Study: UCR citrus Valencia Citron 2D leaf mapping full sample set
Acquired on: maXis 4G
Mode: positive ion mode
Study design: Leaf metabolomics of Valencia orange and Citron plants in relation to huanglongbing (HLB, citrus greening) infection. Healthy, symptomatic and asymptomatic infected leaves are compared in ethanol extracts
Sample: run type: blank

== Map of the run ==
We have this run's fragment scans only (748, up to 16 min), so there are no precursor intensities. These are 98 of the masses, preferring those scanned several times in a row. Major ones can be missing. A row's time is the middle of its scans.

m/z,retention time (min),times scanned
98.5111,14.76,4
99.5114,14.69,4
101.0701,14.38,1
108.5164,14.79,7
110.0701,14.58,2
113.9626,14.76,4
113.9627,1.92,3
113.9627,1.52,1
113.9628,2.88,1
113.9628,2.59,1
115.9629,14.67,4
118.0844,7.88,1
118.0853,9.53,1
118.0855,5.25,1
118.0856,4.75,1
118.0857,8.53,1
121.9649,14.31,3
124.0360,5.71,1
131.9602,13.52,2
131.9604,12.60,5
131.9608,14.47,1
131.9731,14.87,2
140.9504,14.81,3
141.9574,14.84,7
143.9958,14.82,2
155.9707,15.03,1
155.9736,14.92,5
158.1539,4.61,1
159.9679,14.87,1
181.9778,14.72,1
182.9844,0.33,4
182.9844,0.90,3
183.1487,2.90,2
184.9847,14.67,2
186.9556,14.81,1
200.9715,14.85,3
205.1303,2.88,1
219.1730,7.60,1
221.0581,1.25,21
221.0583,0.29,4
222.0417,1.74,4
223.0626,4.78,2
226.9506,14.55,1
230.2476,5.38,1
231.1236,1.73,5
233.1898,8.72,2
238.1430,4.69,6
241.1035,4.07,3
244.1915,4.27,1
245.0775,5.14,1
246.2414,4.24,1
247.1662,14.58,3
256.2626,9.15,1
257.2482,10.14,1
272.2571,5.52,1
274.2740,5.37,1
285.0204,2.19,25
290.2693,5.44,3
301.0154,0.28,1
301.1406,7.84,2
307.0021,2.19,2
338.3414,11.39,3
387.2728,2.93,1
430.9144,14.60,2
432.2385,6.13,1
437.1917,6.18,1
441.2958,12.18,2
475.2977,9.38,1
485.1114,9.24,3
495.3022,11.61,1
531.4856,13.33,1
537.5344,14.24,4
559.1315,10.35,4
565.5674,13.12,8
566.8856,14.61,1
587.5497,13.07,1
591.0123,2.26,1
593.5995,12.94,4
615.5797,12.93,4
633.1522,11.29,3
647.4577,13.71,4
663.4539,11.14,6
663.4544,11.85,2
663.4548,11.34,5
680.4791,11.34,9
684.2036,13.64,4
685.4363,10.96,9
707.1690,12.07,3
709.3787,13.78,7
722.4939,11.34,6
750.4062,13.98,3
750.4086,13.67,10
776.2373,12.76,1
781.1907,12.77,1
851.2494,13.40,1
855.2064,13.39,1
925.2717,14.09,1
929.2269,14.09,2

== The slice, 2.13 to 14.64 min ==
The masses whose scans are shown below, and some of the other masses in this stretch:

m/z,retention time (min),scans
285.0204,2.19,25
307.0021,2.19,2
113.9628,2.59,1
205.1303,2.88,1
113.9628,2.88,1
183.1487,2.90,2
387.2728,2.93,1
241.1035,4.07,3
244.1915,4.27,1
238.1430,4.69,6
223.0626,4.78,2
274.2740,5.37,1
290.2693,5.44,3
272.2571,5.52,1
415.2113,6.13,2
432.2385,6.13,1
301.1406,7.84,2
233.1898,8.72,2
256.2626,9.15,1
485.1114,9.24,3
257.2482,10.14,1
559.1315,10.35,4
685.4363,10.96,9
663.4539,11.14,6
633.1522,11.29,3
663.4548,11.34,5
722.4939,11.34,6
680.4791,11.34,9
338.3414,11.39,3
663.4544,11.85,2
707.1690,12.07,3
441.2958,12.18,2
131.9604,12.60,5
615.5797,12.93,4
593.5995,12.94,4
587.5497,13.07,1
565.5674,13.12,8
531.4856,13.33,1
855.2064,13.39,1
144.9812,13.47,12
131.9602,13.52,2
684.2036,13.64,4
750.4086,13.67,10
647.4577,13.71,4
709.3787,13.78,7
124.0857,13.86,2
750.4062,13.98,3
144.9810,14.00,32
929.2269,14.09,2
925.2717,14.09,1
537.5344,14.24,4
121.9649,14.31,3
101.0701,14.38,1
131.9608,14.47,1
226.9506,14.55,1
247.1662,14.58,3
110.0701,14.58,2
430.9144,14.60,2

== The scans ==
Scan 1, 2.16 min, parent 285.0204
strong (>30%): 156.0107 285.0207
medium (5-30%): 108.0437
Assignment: Likely Sulfachloropyridazine, Nc1ccc(S(=O)(=O)Nc2ccc(Cl)nn2)cc1 (C10H9ClN4O2S, [M+H]+). Likely class: Benzene and substituted derivatives.
Candidates for C10H9ClN4O2S [M+H]+, with the chance of each:
  Sulfachloropyridazine, Nc1ccc(S(=O)(=O)Nc2ccc(Cl)nn2)cc1 0.90
  Sulfaclozine, Nc1ccc(S(=O)(=O)Nc2cncc(Cl)n2)cc1 0.04
  not listed 0.06
Peaks:
  285.0207 = C10H10ClN4O2S+ precursor
  156.0107 = C6H6NO2S+ (*S(=O)(=O)c1ccc(N)cc1)
  108.0437 = C6H6NO+ (C4H4ClN3OS lost)

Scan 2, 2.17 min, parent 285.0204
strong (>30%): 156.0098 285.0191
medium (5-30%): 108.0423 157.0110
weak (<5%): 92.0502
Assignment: Likely Sulfachloropyridazine, Nc1ccc(S(=O)(=O)Nc2ccc(Cl)nn2)cc1 (C10H9ClN4O2S, [M+H]+). Likely class: Benzene and substituted derivatives.
Candidates for C10H9ClN4O2S [M+H]+, with the chance of each:
  Sulfachloropyridazine, Nc1ccc(S(=O)(=O)Nc2ccc(Cl)nn2)cc1 0.90
  Sulfaclozine, Nc1ccc(S(=O)(=O)Nc2cncc(Cl)n2)cc1 0.04
  not listed 0.06
Peaks:
  285.0191 = C10H10ClN4O2S+ precursor
  92.0502 = C6H6N+ (*c1ccc(N)cc1)

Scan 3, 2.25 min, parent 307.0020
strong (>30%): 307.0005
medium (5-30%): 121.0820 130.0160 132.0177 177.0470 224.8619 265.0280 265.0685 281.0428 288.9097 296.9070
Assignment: Comes out with scan 1, and together they fit one molecule, C10H9ClN4O2S, as [M+H]+ there and [M+Na]+ here. So this ion is probably C10H9ClN4NaO2S+.

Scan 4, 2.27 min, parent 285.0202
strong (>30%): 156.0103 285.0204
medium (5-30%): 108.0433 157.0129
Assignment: C10H9ClN4O2S, seen as [M+H]+; assigned to Sulfachloropyridazine, Nc1ccc(S(=O)(=O)Nc2ccc(Cl)nn2)cc1. Likely class: Benzene and substituted derivatives.
Candidates for C10H9ClN4O2S [M+H]+, with the chance of each:
  Sulfachloropyridazine, Nc1ccc(S(=O)(=O)Nc2ccc(Cl)nn2)cc1 0.91
  Sulfaclozine, Nc1ccc(S(=O)(=O)Nc2cncc(Cl)n2)cc1 0.04
  not listed 0.05
Peaks:
  285.0204 = C10H10ClN4O2S+ precursor
  156.0103 = C6H6NO2S+ (*S(=O)(=O)c1ccc(N)cc1)
  108.0433 = C6H6NO+ (C4H4ClN3OS lost)

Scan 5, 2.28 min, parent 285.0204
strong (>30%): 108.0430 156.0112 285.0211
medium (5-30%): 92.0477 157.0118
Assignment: Tentatively Sulfaclozine, Nc1ccc(S(=O)(=O)Nc2cncc(Cl)n2)cc1 (C10H9ClN4O2S, [M+H]+). Likely class: Benzene and substituted derivatives. This scan alone may not settle the call.
Candidates for C10H9ClN4O2S [M+H]+, with the chance of each:
  Sulfaclozine, Nc1ccc(S(=O)(=O)Nc2cncc(Cl)n2)cc1 0.52
  Sulfachloropyridazine, Nc1ccc(S(=O)(=O)Nc2ccc(Cl)nn2)cc1 0.33
  not listed 0.15
Peaks:
  285.0211 = C10H10ClN4O2S+ precursor
  156.0112 = C6H6NO2S+ (C4H4ClN3 lost)

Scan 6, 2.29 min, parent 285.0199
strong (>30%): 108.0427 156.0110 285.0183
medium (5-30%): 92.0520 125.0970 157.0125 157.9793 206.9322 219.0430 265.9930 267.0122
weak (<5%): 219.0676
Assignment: Likely Sulfachloropyridazine, Nc1ccc(S(=O)(=O)Nc2ccc(Cl)nn2)cc1 (C10H9ClN4O2S, [M+H]+). Likely class: Benzene and substituted derivatives.
Candidates for C10H9ClN4O2S [M+H]+, with the chance of each:
  Sulfachloropyridazine, Nc1ccc(S(=O)(=O)Nc2ccc(Cl)nn2)cc1 0.88
  Sulfaclozine, Nc1ccc(S(=O)(=O)Nc2cncc(Cl)n2)cc1 0.04
  not listed 0.08
Peaks:
  285.0183 = C10H10ClN4O2S+ precursor
  219.0430 = C10H8ClN4+ (H2O2S lost)
  156.0110 = C6H6NO2S+ (*S(=O)(=O)c1ccc(N)cc1)

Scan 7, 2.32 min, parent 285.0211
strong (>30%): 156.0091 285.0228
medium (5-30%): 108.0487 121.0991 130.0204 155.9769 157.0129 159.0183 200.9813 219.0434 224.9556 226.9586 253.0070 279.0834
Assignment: Tentatively Sulfachloropyridazine, Nc1ccc(S(=O)(=O)Nc2ccc(Cl)nn2)cc1 (C10H9ClN4O2S, [M+H]+). Likely class: Benzene and substituted derivatives.
Candidates for C10H9ClN4O2S [M+H]+, with the chance of each:
  Sulfachloropyridazine, Nc1ccc(S(=O)(=O)Nc2ccc(Cl)nn2)cc1 0.56
  Sulfaclozine, Nc1ccc(S(=O)(=O)Nc2cncc(Cl)n2)cc1 0.35
  not listed 0.09
Peaks:
  285.0228 = C10H10ClN4O2S+ precursor
  219.0434 = C10H8ClN4+ (H2O2S lost)

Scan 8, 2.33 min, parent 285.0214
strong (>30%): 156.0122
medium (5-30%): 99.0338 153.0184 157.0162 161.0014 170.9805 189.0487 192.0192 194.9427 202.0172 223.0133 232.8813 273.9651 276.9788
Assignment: Tentatively Sulfaclozine, Nc1ccc(S(=O)(=O)Nc2cncc(Cl)n2)cc1 (C10H9ClN4O2S, [M+H]+). Likely class: Benzene and substituted derivatives.
Candidates for C10H9ClN4O2S [M+H]+, with the chance of each:
  Sulfaclozine, Nc1ccc(S(=O)(=O)Nc2cncc(Cl)n2)cc1 0.56
  Sulfachloropyridazine, Nc1ccc(S(=O)(=O)Nc2ccc(Cl)nn2)cc1 0.28
  not listed 0.16
Peaks:
  202.0172 = C10H5ClN3+
  189.0487 = C10H9N2S+ (HClN2O2 lost)
  156.0122 = C6H6NO2S+ (C4H4ClN3 lost)

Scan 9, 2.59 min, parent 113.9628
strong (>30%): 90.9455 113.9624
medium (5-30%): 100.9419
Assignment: Reads as inorganic or metal-containing ion. This scan alone may not settle the call.

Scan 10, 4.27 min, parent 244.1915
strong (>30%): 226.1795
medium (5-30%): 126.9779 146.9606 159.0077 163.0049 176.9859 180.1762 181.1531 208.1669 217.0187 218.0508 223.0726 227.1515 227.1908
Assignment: Ion C13H26NO3+, likely [M+H]+ of C13H25NO3; structure open.
Candidates for C13H25NO3 [M+H]+, with the chance of each:
  N-Undecanoylglycine, CCCCCCCCCCC(=O)NCC(=O)O 0.36
  not listed 0.64
Peaks:
  226.1795 = C13H24NO2+ (H2O lost)

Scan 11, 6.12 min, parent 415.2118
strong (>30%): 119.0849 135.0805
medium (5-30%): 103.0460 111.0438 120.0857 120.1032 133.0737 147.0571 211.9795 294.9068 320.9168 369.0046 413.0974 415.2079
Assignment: Ion formula C24H31O6+; adduct and structure open.
Peaks:
  415.2079 = C24H31O6+ precursor
  135.0805 = C9H11O+
  119.0849 = C9H11+
  111.0438 = C6H7O2+

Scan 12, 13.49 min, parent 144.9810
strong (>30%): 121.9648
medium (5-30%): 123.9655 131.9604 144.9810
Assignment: Reads as inorganic or metal-containing ion.

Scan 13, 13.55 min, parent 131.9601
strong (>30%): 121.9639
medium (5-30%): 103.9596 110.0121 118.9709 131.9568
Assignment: Reads as inorganic or metal-containing ion. This scan alone may not settle the call.

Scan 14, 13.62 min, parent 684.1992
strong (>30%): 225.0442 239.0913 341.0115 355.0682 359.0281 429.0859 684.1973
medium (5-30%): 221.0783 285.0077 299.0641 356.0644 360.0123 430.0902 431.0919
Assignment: Reads as siloxane background ion. This scan alone may not settle the call.

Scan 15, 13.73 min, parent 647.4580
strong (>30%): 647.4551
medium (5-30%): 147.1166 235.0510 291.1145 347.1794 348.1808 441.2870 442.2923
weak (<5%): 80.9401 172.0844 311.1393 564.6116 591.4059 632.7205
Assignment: Tentative composition C42H64O3P+.
Candidates for C42H63O3P [M+H]+, with the chance of each:
  Irgafos 168, CC(C)(C)c1ccc(OP(Oc2ccc(C(C)(C)C)cc2C(C)(C)C)Oc2ccc(C(C)(C)C)cc2C(C)(C)C)c(C(C)(C)C)c1 0.45
  not listed 0.55
Peaks:
  647.4551 = C42H64O3P+ precursor
  347.1794 = C27H23+
  235.0510 = C12H12O3P+
  147.1166 = C11H15+

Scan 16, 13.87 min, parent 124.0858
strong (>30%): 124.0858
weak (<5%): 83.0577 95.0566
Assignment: Ion formula C6H10N3+; adduct and structure open. This scan alone may not settle the call.

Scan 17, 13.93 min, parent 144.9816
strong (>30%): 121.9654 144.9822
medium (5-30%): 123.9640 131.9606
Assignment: Reads as inorganic or metal-containing ion.

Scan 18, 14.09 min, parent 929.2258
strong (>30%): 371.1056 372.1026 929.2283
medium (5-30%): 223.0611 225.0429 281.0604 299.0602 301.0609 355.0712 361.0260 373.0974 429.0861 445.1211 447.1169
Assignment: Reads as siloxane background ion. This scan alone may not settle the call.

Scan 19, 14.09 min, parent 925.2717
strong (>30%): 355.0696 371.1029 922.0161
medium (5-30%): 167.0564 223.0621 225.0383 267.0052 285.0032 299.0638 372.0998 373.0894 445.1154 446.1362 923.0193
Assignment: Reads as siloxane background ion. This scan alone may not settle the call.

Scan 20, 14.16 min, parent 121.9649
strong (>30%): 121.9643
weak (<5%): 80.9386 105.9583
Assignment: Reads as inorganic or metal-containing ion. This scan alone may not settle the call.

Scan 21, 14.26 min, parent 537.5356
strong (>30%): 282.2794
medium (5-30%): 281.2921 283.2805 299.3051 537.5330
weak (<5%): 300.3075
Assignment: [M+H]+ of C34H68N2O2; a weak lead is N-[2-(hexadecanoylamino)ethyl]hexadecanamide, CCCCCCCCCCCCCCCC(=O)NCCNC(=O)CCCCCCCCCCCCCCC or something close to it. Likely class: Fatty Acyls.
Peaks:
  537.5330 = C34H69N2O2+ precursor
  299.3051 = C18H39N2O+
  282.2794 = C18H36NO+
  281.2921 = C18H37N2+

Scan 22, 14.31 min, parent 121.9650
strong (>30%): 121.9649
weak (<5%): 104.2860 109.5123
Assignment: Reads as inorganic or metal-containing ion. This scan alone may not settle the call.

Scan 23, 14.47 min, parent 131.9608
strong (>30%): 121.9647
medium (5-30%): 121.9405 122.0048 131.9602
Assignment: Reads as inorganic or metal-containing ion. This scan alone may not settle the call.

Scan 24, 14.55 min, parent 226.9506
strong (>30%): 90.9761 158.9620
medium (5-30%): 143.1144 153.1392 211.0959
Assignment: Reads as salt cluster ion. This scan alone may not settle the call.

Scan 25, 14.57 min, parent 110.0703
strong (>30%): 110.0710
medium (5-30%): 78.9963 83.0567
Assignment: Tentative composition C5H8N3+. This scan alone may not settle the call.

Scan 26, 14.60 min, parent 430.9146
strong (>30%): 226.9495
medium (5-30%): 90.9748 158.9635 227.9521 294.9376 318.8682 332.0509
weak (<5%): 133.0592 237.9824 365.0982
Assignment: Reads as salt cluster ion.

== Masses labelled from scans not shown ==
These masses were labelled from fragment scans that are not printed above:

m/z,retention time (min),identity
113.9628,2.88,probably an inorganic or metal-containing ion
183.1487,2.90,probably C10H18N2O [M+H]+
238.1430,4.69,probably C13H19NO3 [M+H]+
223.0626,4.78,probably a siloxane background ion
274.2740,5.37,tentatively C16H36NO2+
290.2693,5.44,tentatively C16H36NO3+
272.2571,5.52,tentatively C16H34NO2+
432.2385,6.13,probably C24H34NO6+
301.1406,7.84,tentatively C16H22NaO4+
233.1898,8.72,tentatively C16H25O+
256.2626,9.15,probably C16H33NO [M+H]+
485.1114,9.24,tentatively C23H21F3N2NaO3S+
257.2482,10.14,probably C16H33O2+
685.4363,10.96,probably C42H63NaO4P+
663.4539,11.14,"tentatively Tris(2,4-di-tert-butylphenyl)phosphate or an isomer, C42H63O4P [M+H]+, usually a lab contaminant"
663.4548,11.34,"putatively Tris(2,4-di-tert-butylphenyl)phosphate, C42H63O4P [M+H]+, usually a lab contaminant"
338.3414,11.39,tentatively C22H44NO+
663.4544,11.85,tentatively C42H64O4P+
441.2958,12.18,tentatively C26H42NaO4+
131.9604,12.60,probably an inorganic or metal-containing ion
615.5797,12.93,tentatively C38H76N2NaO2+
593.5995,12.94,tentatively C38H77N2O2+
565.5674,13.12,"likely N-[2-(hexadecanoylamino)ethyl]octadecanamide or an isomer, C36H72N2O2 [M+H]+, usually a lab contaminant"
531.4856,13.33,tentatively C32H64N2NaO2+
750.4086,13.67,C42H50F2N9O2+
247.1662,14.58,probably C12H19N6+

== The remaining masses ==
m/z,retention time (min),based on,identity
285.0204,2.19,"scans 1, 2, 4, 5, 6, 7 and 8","likely Sulfachloropyridazine, C10H9ClN4O2S [M+H]+, often an added standard"
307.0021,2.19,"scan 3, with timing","probably [M+Na]+ of the molecule that gives 285.0204 (likely Sulfachloropyridazine), often an added standard"
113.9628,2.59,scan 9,probably an inorganic or metal-containing ion
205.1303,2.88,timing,probably [M+Na]+ of the molecule that gives 183.1487 (C10H18N2O)
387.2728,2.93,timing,probably [2M+Na]+ of the molecule that gives 183.1487 (C10H18N2O)
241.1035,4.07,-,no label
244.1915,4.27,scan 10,probably C13H25NO3 [M+H]+
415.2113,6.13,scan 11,C24H31O6+
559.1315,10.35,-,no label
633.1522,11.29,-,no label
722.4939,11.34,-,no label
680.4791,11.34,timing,"probably [M+NH4]+ of the molecule that gives 663.4548 (putatively Tris(2,4-di-tert-butylphenyl)phosphate), usually a lab contaminant"
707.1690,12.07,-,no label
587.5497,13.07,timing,"probably [M+Na]+ of the molecule that gives 565.5674 (likely N-[2-(hexadecanoylamino)ethyl]octadecanamide or an isomer), usually a lab contaminant"
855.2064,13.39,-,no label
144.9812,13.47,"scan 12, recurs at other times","probably an inorganic or metal-containing ion (perhaps background, or a peak's tail)"
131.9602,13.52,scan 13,probably an inorganic or metal-containing ion
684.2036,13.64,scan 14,probably a siloxane background ion
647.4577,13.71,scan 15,tentatively C42H64O3P+
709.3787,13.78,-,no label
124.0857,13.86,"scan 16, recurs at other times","probably C6H10N3+ (perhaps background, or a peak's tail)"
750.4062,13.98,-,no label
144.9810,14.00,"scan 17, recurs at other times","probably an inorganic or metal-containing ion (perhaps background, or a peak's tail)"
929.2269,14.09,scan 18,probably a siloxane background ion
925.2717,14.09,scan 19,probably a siloxane background ion
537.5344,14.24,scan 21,"tentatively N-[2-(hexadecanoylamino)ethyl]hexadecanamide or an isomer, C34H68N2O2 [M+H]+, usually a lab contaminant"
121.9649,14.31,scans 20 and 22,probably an inorganic or metal-containing ion
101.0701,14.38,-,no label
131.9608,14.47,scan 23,probably an inorganic or metal-containing ion
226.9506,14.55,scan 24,probably a salt cluster ion
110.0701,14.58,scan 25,tentatively C5H8N3+
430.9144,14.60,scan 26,probably a salt cluster ion

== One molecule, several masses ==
- At 2.19 min, 2 masses probably come from one molecule, likely Sulfachloropyridazine (C10H9ClN4O2S), often an added standard: 285.0204 [M+H]+ and 307.0021 [M+Na]+.
- At 2.90 min, 3 masses probably come from one molecule, C10H18N2O: 183.1487 [M+H]+, 205.1303 [M+Na]+ and 387.2728 [2M+Na]+.
- At 11.34 min, 2 masses probably come from one molecule, putatively Tris(2,4-di-tert-butylphenyl)phosphate (C42H63O4P), usually a lab contaminant: 663.4548 [M+H]+ and 680.4791 [M+NH4]+.
- At 13.12 min, 2 masses probably come from one molecule, likely N-[2-(hexadecanoylamino)ethyl]octadecanamide or an isomer (C36H72N2O2), usually a lab contaminant: 565.5674 [M+H]+ and 587.5497 [M+Na]+.